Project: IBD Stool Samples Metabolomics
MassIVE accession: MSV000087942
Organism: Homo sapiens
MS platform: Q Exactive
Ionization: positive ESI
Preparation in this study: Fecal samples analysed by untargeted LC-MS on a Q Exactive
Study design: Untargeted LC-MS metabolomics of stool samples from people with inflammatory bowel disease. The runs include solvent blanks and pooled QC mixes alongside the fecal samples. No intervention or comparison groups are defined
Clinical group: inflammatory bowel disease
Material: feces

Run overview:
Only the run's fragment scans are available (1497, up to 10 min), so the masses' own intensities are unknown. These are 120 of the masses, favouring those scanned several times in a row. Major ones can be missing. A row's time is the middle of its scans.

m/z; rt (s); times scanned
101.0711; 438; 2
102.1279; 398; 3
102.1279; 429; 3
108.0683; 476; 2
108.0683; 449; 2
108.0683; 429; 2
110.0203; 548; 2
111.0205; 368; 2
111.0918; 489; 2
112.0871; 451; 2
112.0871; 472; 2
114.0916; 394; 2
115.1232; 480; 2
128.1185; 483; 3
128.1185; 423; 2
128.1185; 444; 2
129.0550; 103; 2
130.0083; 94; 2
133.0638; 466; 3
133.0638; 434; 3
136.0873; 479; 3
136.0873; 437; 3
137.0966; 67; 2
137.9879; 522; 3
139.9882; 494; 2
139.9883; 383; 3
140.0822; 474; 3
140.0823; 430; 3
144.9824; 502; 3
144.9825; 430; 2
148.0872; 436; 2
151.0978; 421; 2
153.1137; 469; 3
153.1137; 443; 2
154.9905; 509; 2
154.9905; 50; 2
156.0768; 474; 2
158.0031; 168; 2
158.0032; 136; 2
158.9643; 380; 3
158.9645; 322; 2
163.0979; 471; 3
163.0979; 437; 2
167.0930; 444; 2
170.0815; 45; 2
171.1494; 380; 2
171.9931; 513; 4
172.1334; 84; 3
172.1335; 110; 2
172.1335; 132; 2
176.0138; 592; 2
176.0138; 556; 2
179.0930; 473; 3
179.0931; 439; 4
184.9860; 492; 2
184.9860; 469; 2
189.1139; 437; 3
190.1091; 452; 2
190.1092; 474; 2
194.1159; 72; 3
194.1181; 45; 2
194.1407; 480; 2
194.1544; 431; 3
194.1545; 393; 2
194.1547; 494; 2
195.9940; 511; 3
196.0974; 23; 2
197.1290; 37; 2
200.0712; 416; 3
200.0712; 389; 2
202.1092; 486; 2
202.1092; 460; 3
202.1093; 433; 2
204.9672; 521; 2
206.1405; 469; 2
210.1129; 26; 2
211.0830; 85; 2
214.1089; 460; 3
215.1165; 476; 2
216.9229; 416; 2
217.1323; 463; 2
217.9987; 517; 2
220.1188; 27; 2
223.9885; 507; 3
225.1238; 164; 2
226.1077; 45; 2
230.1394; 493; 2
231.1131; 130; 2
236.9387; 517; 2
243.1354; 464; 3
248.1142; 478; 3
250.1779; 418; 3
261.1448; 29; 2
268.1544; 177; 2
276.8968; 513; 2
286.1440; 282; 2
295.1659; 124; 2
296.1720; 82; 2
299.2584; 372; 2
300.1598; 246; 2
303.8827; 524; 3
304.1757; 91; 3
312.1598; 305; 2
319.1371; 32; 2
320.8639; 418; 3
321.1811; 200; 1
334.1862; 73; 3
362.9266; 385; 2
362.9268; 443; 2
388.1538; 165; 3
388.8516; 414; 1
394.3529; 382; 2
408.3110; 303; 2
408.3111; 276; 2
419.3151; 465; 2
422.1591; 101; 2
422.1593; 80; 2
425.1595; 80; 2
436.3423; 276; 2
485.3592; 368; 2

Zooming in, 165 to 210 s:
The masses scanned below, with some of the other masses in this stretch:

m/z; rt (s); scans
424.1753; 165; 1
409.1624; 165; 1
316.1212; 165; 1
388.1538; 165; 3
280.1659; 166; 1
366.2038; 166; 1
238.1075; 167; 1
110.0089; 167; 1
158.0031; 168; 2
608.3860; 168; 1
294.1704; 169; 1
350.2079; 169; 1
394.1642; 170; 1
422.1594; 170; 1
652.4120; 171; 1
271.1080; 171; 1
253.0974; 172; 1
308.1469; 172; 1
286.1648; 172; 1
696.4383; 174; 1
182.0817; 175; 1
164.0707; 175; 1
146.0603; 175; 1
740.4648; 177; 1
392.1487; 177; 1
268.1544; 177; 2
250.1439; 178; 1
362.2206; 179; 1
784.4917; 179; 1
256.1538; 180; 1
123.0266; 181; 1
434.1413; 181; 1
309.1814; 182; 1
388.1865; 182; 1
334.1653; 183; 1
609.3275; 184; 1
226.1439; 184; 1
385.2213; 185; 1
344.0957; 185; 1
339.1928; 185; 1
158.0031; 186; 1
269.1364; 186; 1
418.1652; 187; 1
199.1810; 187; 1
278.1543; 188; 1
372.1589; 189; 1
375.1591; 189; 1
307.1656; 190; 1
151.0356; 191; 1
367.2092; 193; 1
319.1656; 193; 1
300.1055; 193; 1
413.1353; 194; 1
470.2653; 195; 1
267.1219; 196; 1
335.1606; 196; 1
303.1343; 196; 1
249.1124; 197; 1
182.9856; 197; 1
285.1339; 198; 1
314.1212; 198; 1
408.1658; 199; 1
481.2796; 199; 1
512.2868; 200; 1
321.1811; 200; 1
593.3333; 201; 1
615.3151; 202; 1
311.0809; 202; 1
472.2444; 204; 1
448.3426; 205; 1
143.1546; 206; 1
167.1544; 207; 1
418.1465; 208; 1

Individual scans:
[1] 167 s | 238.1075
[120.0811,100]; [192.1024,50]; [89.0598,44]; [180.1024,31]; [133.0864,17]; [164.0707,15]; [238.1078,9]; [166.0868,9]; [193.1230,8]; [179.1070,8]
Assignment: Likely formula C12H15NO4 ([M+H]+, ion C12H16NO4+). (p = 0.97). Likely class: Carboxylic acids and derivatives.
Ranked candidates for C12H15NO4 [M+H]+:
  0.25 N-lactoyl-phenylalanine, CC(O)C(=O)NC(Cc1ccccc1)C(=O)O
  0.75 other
Peak formulas, by exact mass:
  89.0598 C4H9O2+ loss of C8H7NO2
  120.0811 C8H10N+ loss of C4H6O4
  133.0864 C6H13O3+ loss of C6H3NO
  164.0707 C9H10NO2+ loss of C3H6O2
  166.0868 C9H12NO2+ loss of C3H4O2
  179.1070 C11H15O2+ loss of CHNO2
  180.1024 C10H14NO2+ loss of C2H2O2
  192.1024 C11H14NO2+ loss of CH2O2
  238.1078 C12H16NO4+ (precursor)

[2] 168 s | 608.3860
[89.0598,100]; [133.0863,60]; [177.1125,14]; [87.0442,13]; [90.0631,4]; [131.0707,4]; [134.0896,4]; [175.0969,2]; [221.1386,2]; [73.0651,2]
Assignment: Level 3: C26H54O14 | [M+NH4]+ | HO-PEG13-OH or isomer | C(COCCOCCOCCOCCOCCOCCO)OCCOCCOCCOCCOCCOCCO.
Peak formulas, by exact mass:
  73.0651 C4H9O+
  87.0442 C4H7O2+
  89.0598 C4H9O2+
  133.0863 C6H13O3+
  177.1125 C8H17O4+
  221.1386 C10H21O5+

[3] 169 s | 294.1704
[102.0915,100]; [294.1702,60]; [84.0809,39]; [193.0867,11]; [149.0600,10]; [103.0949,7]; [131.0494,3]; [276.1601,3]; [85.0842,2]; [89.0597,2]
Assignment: Ion formula C16H24NO4+; adduct and structure open. (p = 1.00).
Peak formulas, by exact mass:
  84.0809 C5H10N+
  102.0915 C5H12NO+ loss of C11H12O3
  149.0600 C9H9O2+ loss of C7H15NO2
  193.0867 C11H13O3+ loss of C5H11NO
  294.1702 C16H24NO4+ (precursor)

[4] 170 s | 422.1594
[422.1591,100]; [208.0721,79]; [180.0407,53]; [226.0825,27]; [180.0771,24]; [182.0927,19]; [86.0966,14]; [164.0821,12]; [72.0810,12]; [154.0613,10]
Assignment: Tentative formulas, best first: C16H28N3O8S+, score 0.78. Top candidate: [M+H]+ of C16H27N3O8S. If C16H28N3O8S+: assigned product ions: 226.0825 C9H12N3O4+, 208.0721 C9H10N3O3+, 182.0927 C8H12N3O2+, 180.0771 C8H10N3O2+, 180.0407 C7H6N3O3+, 164.0821 C8H10N3O+, 154.0613 C6H8N3O2+, 86.0966 C5H12N+, 72.0810 C4H10N+.

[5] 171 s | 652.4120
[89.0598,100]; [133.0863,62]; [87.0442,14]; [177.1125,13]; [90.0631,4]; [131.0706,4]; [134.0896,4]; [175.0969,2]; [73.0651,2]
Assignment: [M+NH4]+ of C28H58O15. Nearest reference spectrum HO-PEG14-OH, OCCOCCOCCOCCOCCOCCOCCOCCOCCOCCOCCOCCOCCOCCO; the fit is partial, so an isomer is as likely.
Peak formulas, by exact mass:
  73.0651 C4H9O+
  87.0442 C4H7O2+
  89.0598 C4H9O2+
  131.0706 C6H11O3+
  133.0863 C6H13O3+
  175.0969 C8H15O4+
  177.1125 C8H17O4+

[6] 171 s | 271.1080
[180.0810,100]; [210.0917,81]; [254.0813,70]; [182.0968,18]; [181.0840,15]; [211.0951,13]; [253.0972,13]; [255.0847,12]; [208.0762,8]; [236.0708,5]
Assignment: [M+H]+, C15H14N2O3, NC(=O)N1c2ccccc2C(O)C(O)c2ccccc21, 10,11-Dihydro-10,11-dihydroxycarbamazepine [level 2]. (Benzazepines).
Peak formulas, by exact mass:
  180.0810 C13H10N+ loss of C2H5NO3
  182.0968 C13H12N+ loss of C2H3NO3
  208.0762 C14H10NO+ loss of CH5NO2
  210.0917 C14H12NO+ loss of CH3NO2
  236.0708 C15H10NO2+ loss of H2O + NH3
  253.0972 C15H13N2O2+ loss of H2O
  254.0813 C15H12NO3+ loss of NH3

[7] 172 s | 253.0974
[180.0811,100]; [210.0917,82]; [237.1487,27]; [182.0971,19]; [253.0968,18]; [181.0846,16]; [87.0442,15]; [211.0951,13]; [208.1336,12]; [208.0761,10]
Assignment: Comes out with scan 6, and together they fit one molecule, C15H14N2O3, as [M+H]+ there and [M+H-H2O]+ here. That would make the ion C15H13N2O2+.
Ranked candidates for C15H12N2O2 [M+H]+:
  0.17 Oxcarbazepine, NC(=O)N1c2ccccc2CC(=O)c2ccccc21
  0.07 Carbamazepine-10,11-epoxide, NC(=O)N1c2ccccc2C2OC2c2ccccc21
  0.03 NC(=O)N1C2=CC3OC3C=C2C=Cc2ccccc21
  0.73 other
Peak formulas, by exact mass:
  87.0442 C4H7O2+ loss of C11H6N2
  180.0811 C13H10N+ loss of C2H3NO2
  182.0971 C13H12N+ loss of C2HNO2
  208.0761 C14H10NO+ loss of CH3NO
  210.0917 C14H12NO+ loss of HNCO
  253.0968 C15H13N2O2+ (precursor)

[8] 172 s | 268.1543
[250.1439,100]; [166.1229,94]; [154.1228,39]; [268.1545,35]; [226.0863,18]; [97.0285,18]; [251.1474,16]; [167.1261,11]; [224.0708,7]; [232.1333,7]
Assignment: Ion formula C14H22NO4+; adduct and structure open. (p = 0.99).
Peak formulas, by exact mass:
  97.0285 C5H5O2+ loss of C9H17NO2
  154.1228 C9H16NO+ loss of C5H6O3
  166.1229 C10H16NO+ loss of C4H6O3
  232.1333 C14H18NO2+ loss of 2 H2O
  250.1439 C14H20NO3+ loss of H2O
  268.1545 C14H22NO4+ (precursor)

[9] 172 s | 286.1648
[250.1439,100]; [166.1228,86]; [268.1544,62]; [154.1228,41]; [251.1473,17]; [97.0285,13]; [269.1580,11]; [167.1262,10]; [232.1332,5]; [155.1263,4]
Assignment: Likely formula C14H23NO5 ([M+H]+, ion C14H24NO5+). (p = 0.98).
Peak formulas, by exact mass:
  97.0285 C5H5O2+ loss of C9H19NO3
  154.1228 C9H16NO+ loss of C5H8O4
  166.1228 C10H16NO+ loss of C4H8O4
  232.1332 C14H18NO2+ loss of 3 H2O
  250.1439 C14H20NO3+ loss of 2 H2O
  268.1544 C14H22NO4+ loss of H2O

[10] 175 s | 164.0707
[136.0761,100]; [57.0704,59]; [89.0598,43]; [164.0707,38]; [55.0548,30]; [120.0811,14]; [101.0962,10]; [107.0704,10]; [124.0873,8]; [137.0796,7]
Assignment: Ion formula C9H10NO2+; adduct and structure open. (p = 0.95).
Peak formulas, by exact mass:
  55.0548 C4H7+ loss of C5H3NO2
  120.0811 C8H10N+ loss of CO2
  136.0761 C8H10NO+ loss of CO
  164.0707 C9H10NO2+ (precursor)

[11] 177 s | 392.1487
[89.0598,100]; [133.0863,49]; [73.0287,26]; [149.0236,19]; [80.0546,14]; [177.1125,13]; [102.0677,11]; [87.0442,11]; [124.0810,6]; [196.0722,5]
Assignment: Fragments with one fitting formula: 133.0863 C6H13O3+, 89.0598 C4H9O2+, 87.0442 C4H7O2+, 73.0287 C3H5O2+. Commonly read as 133.0863 (polyethylene glycol unit), 89.0598 (polyethylene glycol unit), though other structures fit. Tentative formulas, best first: C15H26N3O7S+, score 0.20; C23H22NO5+, score 0.15.

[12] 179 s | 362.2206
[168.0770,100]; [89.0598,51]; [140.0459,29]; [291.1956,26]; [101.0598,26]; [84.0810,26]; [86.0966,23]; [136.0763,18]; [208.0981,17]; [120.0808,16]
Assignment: Fragments with one fitting formula: 168.0770 C7H10N3O2+, 140.0459 C5H6N3O2+, 136.0763 C8H10NO+, 120.0808 C8H10N+, 101.0598 C5H9O2+, 89.0598 C4H9O2+, 86.0966 C5H12N+, 84.0810 C5H10N+. Commonly read as 136.0763 (tyrosine immonium), 120.0808 (phenylalanine immonium), 89.0598 (polyethylene glycol unit), though other structures fit.

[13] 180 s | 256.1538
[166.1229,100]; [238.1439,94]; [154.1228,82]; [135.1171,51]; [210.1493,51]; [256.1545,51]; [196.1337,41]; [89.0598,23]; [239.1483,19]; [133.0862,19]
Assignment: Likely formula C13H21NO4 ([M+H]+, ion C13H22NO4+). (p = 0.83).
Peak formulas, by exact mass:
  89.0598 C4H9O2+ loss of C9H13NO2
  133.0862 C6H13O3+ loss of C7H9NO
  135.1171 C10H15+ loss of C3H7NO4
  154.1228 C9H16NO+ loss of C4H6O3
  166.1229 C10H16NO+ loss of C3H6O3
  196.1337 C11H18NO2+ loss of C2H4O2
  210.1493 C12H20NO2+ loss of CH2O2
  238.1439 C13H20NO3+ loss of H2O
  256.1545 C13H22NO4+ (precursor)

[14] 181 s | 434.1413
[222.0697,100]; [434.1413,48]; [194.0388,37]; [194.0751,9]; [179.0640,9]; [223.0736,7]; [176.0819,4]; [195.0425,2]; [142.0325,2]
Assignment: No confident match or formula.

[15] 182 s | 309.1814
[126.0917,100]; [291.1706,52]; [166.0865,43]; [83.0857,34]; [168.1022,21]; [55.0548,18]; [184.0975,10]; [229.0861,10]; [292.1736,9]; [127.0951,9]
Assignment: Ion formula probably C16H25N2O4+. A better scan would help confirm this. (p = 0.84).
Peak formulas, by exact mass:
  55.0548 C4H7+
  83.0857 C6H11+
  126.0917 C7H12NO+ loss of C9H13NO3
  166.0865 C9H12NO2+ loss of C7H13NO2
  168.1022 C9H14NO2+ loss of C7H11NO2
  184.0975 C9H14NO3+ loss of C7H11NO
  291.1706 C16H23N2O3+ loss of H2O

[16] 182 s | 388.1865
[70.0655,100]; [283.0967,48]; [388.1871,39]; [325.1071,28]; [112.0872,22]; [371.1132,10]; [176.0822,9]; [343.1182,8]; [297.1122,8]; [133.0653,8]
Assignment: Fragments with one fitting formula: 112.0872 C5H10N3+, 70.0655 C4H8N+. Commonly read as 70.0655 (proline immonium), though other structures fit. Tentative formulas, best first: C20H26N3O5+, score 0.16.

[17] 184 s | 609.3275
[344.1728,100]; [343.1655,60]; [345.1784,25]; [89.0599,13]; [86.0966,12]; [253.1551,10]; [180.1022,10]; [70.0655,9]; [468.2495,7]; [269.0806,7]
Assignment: Ion formula probably C33H45N4O7+. (p = 0.79). Likely class: Tetrapyrroles and derivatives.
Peak formulas, by exact mass:
  70.0655 C4H8N+
  86.0966 C5H12N+
  180.1022 C10H14NO2+
  253.1551 C13H21N2O3+
  269.0806 C16H13O4+
  343.1655 C19H23N2O4+
  344.1728 C19H24N2O4+•
  468.2495 C26H34N3O5+ loss of C7H11NO2

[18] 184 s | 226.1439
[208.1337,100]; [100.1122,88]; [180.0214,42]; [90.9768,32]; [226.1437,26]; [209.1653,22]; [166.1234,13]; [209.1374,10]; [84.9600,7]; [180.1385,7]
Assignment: Ion formula C12H20NO3+; adduct and structure open. (p = 0.99).
Peak formulas, by exact mass:
  100.1122 C6H14N+ loss of C6H6O3
  166.1234 C10H16NO+ loss of C2H4O2
  180.1385 C11H18NO+ loss of CH2O2
  208.1337 C12H18NO2+ loss of H2O
  226.1437 C12H20NO3+ (precursor)

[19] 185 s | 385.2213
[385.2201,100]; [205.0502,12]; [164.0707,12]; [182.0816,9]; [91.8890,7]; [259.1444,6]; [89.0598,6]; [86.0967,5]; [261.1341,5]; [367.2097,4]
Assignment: Fragments with one fitting formula: 89.0598 C4H9O2+, 86.0967 C5H12N+. Commonly read as 89.0598 (polyethylene glycol unit), 86.0967 (leucine or isoleucine immonium), though other structures fit.

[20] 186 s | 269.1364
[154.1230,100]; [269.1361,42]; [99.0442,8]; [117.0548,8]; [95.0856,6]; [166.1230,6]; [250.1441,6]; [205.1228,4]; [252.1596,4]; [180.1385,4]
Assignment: Ion formula probably C12H22NaO5+. This ion alone may not settle the call. Some main peaks are unassigned, so the spectrum may be mixed.

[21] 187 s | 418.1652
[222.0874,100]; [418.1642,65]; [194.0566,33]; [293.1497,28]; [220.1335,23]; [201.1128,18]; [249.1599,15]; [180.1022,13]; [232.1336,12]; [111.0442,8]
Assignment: Fragments with one fitting formula: 111.0442 C6H7O2+. Tentative formulas, best first: C17H28N3O7S+, score 0.26.

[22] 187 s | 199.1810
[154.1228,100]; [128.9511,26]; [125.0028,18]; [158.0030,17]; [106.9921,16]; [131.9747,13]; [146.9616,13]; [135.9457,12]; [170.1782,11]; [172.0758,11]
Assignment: Ion formula probably C11H23N2O+. This spectrum alone may not be enough to confirm it. Some main peaks are unassigned, so the spectrum may be mixed.

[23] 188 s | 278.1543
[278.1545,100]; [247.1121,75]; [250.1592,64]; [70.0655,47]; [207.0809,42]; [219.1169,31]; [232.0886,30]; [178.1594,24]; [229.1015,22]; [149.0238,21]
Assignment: Likely formula C19H19NO ([M+H]+, ion C19H20NO+). (p = 0.91). Likely class: Dibenzocycloheptenes.
Ranked candidates for C19H19NO [M+H]+:
  0.10 CNCCC=C1c2ccccc2C=Cc2c(O)cccc21
  0.03 CNCCC=C1c2ccccc2C=Cc2ccc(O)cc21 (in silico)
  0.87 other
Peak formulas, by exact mass:
  70.0655 C4H8N+
  207.0809 C15H11O+ loss of C4H9N
  219.1169 C17H15+ loss of C2H5NO
  229.1015 C18H13+
  232.0886 C17H12O+•
  247.1121 C18H15O+ loss of CH5N
  250.1592 C18H20N+ loss of CO
  278.1545 C19H20NO+ (precursor)

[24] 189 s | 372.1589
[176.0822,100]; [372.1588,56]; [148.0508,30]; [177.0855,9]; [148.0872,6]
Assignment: [M+H]+ of C19H22ClN5O: Trazodone, O=c1n(CCCN2CCN(c3cccc(Cl)c3)CC2)nc2ccccn12. (p = 1.00). Likely class: Diazinanes.
Ranked candidates for C19H22ClN5O [M+H]+:
  1.00 Trazodone, O=c1n(CCCN2CCN(c3cccc(Cl)c3)CC2)nc2ccccn12
  0.00 other
Peak formulas, by exact mass:
  148.0508 C7H6N3O+
  148.0872 C8H10N3+
  176.0822 C9H10N3O+ loss of C10H13ClN2
  372.1588 C19H23ClN5O+ (precursor)

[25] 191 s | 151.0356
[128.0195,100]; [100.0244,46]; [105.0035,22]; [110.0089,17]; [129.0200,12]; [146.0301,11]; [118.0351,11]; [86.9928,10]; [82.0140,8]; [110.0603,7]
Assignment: Probably not a sample metabolite as such: magnesium adduct ion, MgC5H7N2O2+. (p = 0.79)

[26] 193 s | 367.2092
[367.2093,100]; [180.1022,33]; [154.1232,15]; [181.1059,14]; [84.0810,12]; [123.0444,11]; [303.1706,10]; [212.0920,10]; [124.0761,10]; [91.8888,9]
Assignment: Fragments with one fitting formula: 154.1232 C9H16NO+, 124.0761 C7H10NO+, 123.0444 C7H7O2+, 84.0810 C5H10N+. Commonly read as 84.0810 (lysine or pipecolate immonium), though other structures fit.

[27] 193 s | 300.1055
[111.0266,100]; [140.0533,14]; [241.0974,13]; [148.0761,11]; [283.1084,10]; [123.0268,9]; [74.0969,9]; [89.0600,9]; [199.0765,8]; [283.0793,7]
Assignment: Ion formula probably C17H18NO2S+. (p = 0.55).
Peak formulas, by exact mass:
  111.0266 C6H7S+ loss of C11H11NO2
  123.0268 C7H7S+ loss of C10H11NO2
  140.0533 C7H10NS+ loss of C10H8O2
  148.0761 C9H10NO+ loss of C8H8OS
  199.0765 C13H11O2+ loss of C4H7NS
  283.0793 C17H15O2S+ loss of NH3

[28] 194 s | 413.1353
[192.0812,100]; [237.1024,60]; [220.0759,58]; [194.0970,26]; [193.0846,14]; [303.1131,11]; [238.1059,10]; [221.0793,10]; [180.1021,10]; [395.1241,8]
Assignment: [M+H]+ of C21H20N2O7; best candidate, uncertain: carbamazepine N-glucuronide, O=C(O)C1OC(NC(=O)N2c3ccccc3C=Cc3ccccc32)C(O)C(O)C1O. (p = 0.54). Likely class: Benzazepines.
Ranked candidates for C21H20N2O7 [M+H]+:
  0.54 carbamazepine N-glucuronide, O=C(O)C1OC(NC(=O)N2c3ccccc3C=Cc3ccccc32)C(O)C(O)C1O
  0.03 O=C(O)C1OC(O)C(NC(=O)N2c3ccccc3C=Cc3ccccc32)C(O)C1O (in silico)
  0.43 other
Peak formulas, by exact mass:
  180.1021 C10H14NO2+
  192.0812 C14H10N+
  194.0970 C14H12N+
  220.0759 C15H10NO+ loss of C6H11NO6
  237.1024 C15H13N2O+ loss of C6H8O6
  303.1131 C19H15N2O2+ loss of C2H6O5
  395.1241 C21H19N2O6+ loss of H2O

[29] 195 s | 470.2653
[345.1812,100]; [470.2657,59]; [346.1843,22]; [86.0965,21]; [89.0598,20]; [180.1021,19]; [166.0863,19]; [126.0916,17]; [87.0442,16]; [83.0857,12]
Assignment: Ion formula probably C26H36N3O5+. Possibly formed in the source. (p = 0.73).
Peak formulas, by exact mass:
  83.0857 C6H11+
  86.0965 C5H12N+
  87.0442 C4H7O2+
  126.0916 C7H12NO+
  166.0863 C9H12NO2+
  180.1021 C10H14NO2+
  345.1812 C19H25N2O4+ loss of C7H11NO
  470.2657 C26H36N3O5+ (precursor)

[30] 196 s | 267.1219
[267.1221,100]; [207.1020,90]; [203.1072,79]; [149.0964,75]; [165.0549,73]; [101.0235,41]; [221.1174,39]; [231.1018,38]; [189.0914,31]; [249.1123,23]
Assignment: Ion formula probably C14H19O5+. A better scan would help confirm this. (p = 0.70).
Peak formulas, by exact mass:
  101.0235 C4H5O3+ loss of C10H14O2
  149.0964 C10H13O+ loss of C4H6O4
  165.0549 C9H9O3+ loss of C5H10O2
  189.0914 C12H13O2+ loss of C2H6O3
  203.1072 C13H15O2+ loss of CH2O2 + H2O
  207.1020 C12H15O3+ loss of C2H4O2
  221.1174 C13H17O3+ loss of CH2O2
  231.1018 C14H15O3+ loss of 2 H2O
  249.1123 C14H17O4+ loss of H2O
  267.1221 C14H19O5+ (precursor)

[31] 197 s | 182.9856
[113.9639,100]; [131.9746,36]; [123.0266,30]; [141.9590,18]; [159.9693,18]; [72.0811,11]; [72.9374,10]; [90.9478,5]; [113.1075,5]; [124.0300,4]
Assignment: Likely inorganic or metal-containing ion. (p = 0.80)

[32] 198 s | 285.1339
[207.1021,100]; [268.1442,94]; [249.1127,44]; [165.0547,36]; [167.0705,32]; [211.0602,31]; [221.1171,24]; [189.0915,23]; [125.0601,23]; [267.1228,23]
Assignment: Ion formula probably C14H21O6+. (p = 0.89).
Ranked candidates for C14H20O6 [M+H]+:
  0.14 Cc1c(CCCC(C)O)oc(CCC(=O)O)c1C(=O)O
  0.86 other
Peak formulas, by exact mass:
  125.0601 C7H9O2+ loss of C7H12O4
  165.0547 C9H9O3+ loss of C5H12O3
  167.0705 C9H11O3+ loss of C5H10O3
  189.0915 C12H13O2+
  207.1021 C12H15O3+ loss of C2H6O3
  211.0602 C10H11O5+ loss of C4H10O
  221.1171 C13H17O3+ loss of CH2O2 + H2O
  249.1127 C14H17O4+ loss of 2 H2O
  267.1228 C14H19O5+ loss of H2O

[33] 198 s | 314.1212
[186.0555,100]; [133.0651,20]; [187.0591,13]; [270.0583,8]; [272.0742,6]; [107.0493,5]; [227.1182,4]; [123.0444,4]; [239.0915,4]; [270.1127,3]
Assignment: Ion formula probably C18H20NO2S+. (p = 0.54).
Ranked candidates for C18H19NO2S [M+H]+:
  0.23 CNCCC(Oc1ccc(O)c2ccccc12)c1cccs1
  0.10 CNCCC(Oc1cccc2c(O)cccc12)c1cccs1
  0.08 CNCCC(Oc1cccc2cc(O)ccc12)c1cccs1
  0.59 other
Peak formulas, by exact mass:
  107.0493 C7H7O+
  133.0651 C9H9O+ loss of C9H11NOS
  186.0555 C11H8NO2+ loss of C7H12S
  270.0583 C15H12NO2S+ loss of C3H8
  272.0742 C15H14NO2S+ loss of C3H6

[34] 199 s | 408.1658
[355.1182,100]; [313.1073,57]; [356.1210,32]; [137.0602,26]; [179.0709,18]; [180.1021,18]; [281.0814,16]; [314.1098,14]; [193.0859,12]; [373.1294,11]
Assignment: Likely formula C20H22O8 ([M+NH4]+, ion C20H26NO8+). (p = 0.90).
Ranked candidates for C20H22O8 [M+NH4]+:
  0.15 COc1cc(CCC(=O)O)cc(-c2cc(CCC(=O)O)cc(OC)c2O)c1O
  0.85 other
Peak formulas, by exact mass:
  137.0602 C8H9O2+
  179.0709 C10H11O3+
  180.1021 C10H14NO2+
  193.0859 C11H13O3+
  281.0814 C17H13O4+
  313.1073 C18H17O5+
  355.1182 C20H19O6+ loss of 2 H2O + NH3
  373.1294 C20H21O7+ loss of H2O + NH3

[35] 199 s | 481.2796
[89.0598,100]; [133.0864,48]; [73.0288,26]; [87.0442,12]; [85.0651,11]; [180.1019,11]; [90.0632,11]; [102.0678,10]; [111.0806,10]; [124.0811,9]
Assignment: Ion formula probably C26H41O8+. A better scan would help confirm this. (p = 0.71).
Peak formulas, by exact mass:
  73.0288 C3H5O2+
  85.0651 C5H9O+
  87.0442 C4H7O2+
  89.0598 C4H9O2+
  111.0806 C7H11O+
  133.0864 C6H13O3+

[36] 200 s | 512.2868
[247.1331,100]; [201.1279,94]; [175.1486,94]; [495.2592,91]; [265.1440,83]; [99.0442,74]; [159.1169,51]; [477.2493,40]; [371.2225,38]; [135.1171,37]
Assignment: Ion formula probably C26H42NO9+. This spectrum alone may not be enough to confirm it. (p = 0.55).
Peak formulas, by exact mass:
  99.0442 C5H7O2+
  135.1171 C10H15+
  159.1169 C12H15+
  175.1486 C13H19+
  201.1279 C14H17O+
  247.1331 C15H19O3+
  265.1440 C15H21O4+
  371.2225 C23H31O4+
  477.2493 C26H37O8+ loss of H2O + NH3
  495.2592 C26H39O9+ loss of NH3

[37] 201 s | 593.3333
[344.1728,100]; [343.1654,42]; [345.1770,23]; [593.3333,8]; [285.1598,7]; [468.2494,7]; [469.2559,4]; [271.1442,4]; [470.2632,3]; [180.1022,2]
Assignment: Likely formula C33H44N4O6 ([M+H]+, ion C33H45N4O6+). (p = 0.74). Likely class: Tetrapyrroles and derivatives.
Ranked candidates for C33H44N4O6 [M+H]+:
  0.16 CCC1=C(C)C(Cc2[nH]c(C=C3N=C(CC4NC(=O)C(C)C4CC)C(C)=C3CCC(=O)O)c(CCC(=O)O)c2C)NC1=O (in silico)
  0.84 other
Peak formulas, by exact mass:
  285.1598 C17H21N2O2+
  343.1654 C19H23N2O4+
  344.1728 C19H24N2O4+•
  468.2494 C26H34N3O5+ loss of C7H11NO
  593.3333 C33H45N4O6+ (precursor)

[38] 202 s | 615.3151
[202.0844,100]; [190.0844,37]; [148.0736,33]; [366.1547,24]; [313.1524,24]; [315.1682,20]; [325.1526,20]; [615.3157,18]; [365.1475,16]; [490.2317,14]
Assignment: Comes out with scan 37, and the two masses fit one molecule, C33H44N4O6, as [M+H]+ there and [M+Na]+ here. [M+Na]+ of C33H44N4O6; best candidate, uncertain: Urobilinogen, CCC1=C(C)C(Cc2[nH]c(Cc3[nH]c(CC4NC(=O)C(C)=C4CC)c(C)c3CCC(=O)O)c(CCC(=O)O)c2C)NC1=O. (p = 0.64). Likely class: Tetrapyrroles and derivatives.
Ranked candidates for C33H44N4O6 [M+Na]+:
  0.64 Urobilinogen, CCC1=C(C)C(Cc2[nH]c(Cc3[nH]c(CC4NC(=O)C(C)=C4CC)c(C)c3CCC(=O)O)c(CCC(=O)O)c2C)NC1=O
  0.04 CCC1=C(C)C(Cc2[nH]c(Cc3[nH]c(CC4NC(=O)C(CC)=C4C)c(C)c3CCC(=O)O)c(CCC(=O)O)c2C)NC1=O
  0.32 other
Peak formulas, by exact mass:
  148.0736 C7H11NNaO+
  190.0844 C9H13NNaO2+
  202.0844 C10H13NNaO2+
  313.1524 C16H22N2NaO3+
  315.1682 C16H24N2NaO3+
  325.1526 C17H22N2NaO3+
  490.2317 C26H33N3NaO5+ loss of C7H11NO
  615.3157 C33H44N4NaO6+ (precursor)

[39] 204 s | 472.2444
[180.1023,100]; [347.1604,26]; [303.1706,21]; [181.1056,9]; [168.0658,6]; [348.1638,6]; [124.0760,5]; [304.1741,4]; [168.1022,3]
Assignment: Ion formula probably C25H34N3O6+. A better scan would help confirm this. (p = 0.77).
Peak formulas, by exact mass:
  124.0760 C7H10NO+
  168.0658 C8H10NO3+
  180.1023 C10H14NO2+
  303.1706 C17H23N2O3+ loss of C8H11NO3
  347.1604 C18H23N2O5+ loss of C7H11NO

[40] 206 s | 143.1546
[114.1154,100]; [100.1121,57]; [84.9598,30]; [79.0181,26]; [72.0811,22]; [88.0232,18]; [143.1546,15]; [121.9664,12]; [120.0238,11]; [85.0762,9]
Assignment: Likely formula C8H18N2 ([M+H]+, ion C8H19N2+). (p = 0.74).
Peak formulas, by exact mass:
  72.0811 C4H10N+ loss of C4H9N
  85.0762 C4H9N2+ loss of C4H10
  100.1121 C6H14N+ loss of C2H5N
  143.1546 C8H19N2+ (precursor)

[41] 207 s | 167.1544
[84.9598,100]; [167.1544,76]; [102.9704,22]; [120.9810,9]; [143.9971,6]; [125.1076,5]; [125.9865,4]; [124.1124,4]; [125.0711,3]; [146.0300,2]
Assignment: Ion formula probably C10H19N2+. This spectrum alone may not be enough to confirm it. Some main peaks are unassigned, so the spectrum may be mixed.

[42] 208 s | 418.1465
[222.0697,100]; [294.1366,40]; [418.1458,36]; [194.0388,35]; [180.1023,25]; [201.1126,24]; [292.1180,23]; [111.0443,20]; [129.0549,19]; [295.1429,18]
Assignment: Fragments with one fitting formula: 129.0549 C6H9O3+, 111.0443 C6H7O2+. Tentative formulas, best first: C17H28N3O5S2+, score 0.09.

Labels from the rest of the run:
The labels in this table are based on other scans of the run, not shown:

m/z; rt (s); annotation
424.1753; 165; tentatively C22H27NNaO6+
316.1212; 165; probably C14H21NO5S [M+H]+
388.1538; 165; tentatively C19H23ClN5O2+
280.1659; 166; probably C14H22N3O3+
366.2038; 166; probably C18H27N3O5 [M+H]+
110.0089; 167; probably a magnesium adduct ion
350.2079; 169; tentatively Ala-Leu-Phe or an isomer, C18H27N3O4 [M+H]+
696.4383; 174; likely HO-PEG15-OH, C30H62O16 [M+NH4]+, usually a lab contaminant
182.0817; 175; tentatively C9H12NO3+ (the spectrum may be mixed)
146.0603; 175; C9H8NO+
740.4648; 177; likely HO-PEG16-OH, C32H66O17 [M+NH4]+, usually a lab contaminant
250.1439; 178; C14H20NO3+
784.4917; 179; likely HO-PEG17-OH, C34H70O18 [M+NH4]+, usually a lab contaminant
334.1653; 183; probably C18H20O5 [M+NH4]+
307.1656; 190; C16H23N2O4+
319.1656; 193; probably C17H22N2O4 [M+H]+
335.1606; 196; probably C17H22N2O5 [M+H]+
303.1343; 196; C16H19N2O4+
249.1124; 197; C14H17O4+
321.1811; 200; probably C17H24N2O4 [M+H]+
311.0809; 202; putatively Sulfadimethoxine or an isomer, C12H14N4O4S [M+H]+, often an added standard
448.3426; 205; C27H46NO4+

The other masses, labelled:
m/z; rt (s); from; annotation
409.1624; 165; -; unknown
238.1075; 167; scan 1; probably C12H15NO4 [M+H]+
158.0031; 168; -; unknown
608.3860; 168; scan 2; tentatively HO-PEG13-OH or an isomer, C26H54O14 [M+NH4]+, usually a lab contaminant
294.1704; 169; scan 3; C16H24NO4+
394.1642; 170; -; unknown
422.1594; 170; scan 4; unknown
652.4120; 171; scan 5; tentatively HO-PEG14-OH or an isomer, C28H58O15 [M+NH4]+, usually a lab contaminant
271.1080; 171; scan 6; putatively 10,11-Dihydro-10,11-dihydroxycarbamazepine, C15H14N2O3 [M+H]+
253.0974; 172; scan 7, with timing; probably [M+H-H2O]+ of the molecule that gives 271.1080 (putatively 10,11-Dihydro-10,11-dihydroxycarbamazepine)
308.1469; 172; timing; probably [M+Na]+ of the molecule that gives 286.1648 (C14H23NO5)
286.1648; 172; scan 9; probably C14H23NO5 [M+H]+
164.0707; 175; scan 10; C9H10NO2+
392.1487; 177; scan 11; unknown
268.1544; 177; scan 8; C14H22NO4+
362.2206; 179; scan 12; unknown
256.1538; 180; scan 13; probably C13H21NO4 [M+H]+
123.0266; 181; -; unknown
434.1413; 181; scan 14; unknown
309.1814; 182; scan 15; tentatively C16H25N2O4+
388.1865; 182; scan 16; unknown
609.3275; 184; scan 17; tentatively C33H45N4O7+
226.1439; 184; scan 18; C12H20NO3+
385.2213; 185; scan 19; unknown
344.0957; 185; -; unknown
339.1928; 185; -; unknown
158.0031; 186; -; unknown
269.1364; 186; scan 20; tentatively C12H22NaO5+ (the spectrum may be mixed)
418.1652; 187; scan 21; unknown
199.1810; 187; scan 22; tentatively C11H23N2O+ (the spectrum may be mixed)
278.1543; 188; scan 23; probably C19H19NO [M+H]+
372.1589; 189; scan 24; Trazodone, C19H22ClN5O [M+H]+
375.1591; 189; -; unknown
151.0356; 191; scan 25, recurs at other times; probably a magnesium adduct ion (perhaps background, or a peak's tail)
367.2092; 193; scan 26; unknown
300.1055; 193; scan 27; tentatively C17H18NO2S+
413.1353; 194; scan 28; tentatively carbamazepine N-glucuronide, C21H20N2O7 [M+H]+
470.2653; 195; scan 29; tentatively C26H36N3O5+
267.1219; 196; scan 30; tentatively C14H19O5+
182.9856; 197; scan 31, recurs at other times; probably an inorganic or metal-containing ion (perhaps background, or a peak's tail)
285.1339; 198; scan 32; tentatively C14H21O6+
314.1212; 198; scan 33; tentatively C18H20NO2S+
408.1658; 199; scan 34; probably C20H22O8 [M+NH4]+
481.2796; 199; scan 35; tentatively C26H41O8+
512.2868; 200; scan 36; tentatively C26H42NO9+
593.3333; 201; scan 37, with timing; probably [M+H]+ of the molecule that gives 615.3151 (tentatively Urobilinogen)
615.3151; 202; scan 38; tentatively Urobilinogen, C33H44N4O6 [M+Na]+
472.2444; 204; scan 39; tentatively C25H34N3O6+
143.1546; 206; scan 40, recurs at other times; probably C8H18N2 [M+H]+ (perhaps background, or a peak's tail)
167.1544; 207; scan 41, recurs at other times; tentatively C10H19N2+ (the spectrum may be mixed) (perhaps background, or a peak's tail)
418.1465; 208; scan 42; unknown

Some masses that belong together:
- At 171 s, 2 masses probably come from one molecule, putatively 10,11-Dihydro-10,11-dihydroxycarbamazepine (C15H14N2O3): 271.1080 [M+H]+ and 253.0974 [M+H-H2O]+.
- At 172 s, 2 masses probably come from one molecule, C14H23NO5: 286.1648 [M+H]+ and 308.1469 [M+Na]+.
- At 202 s, 2 masses probably come from one molecule, tentatively Urobilinogen (C33H44N4O6): 615.3151 [M+Na]+ and 593.3333 [M+H]+.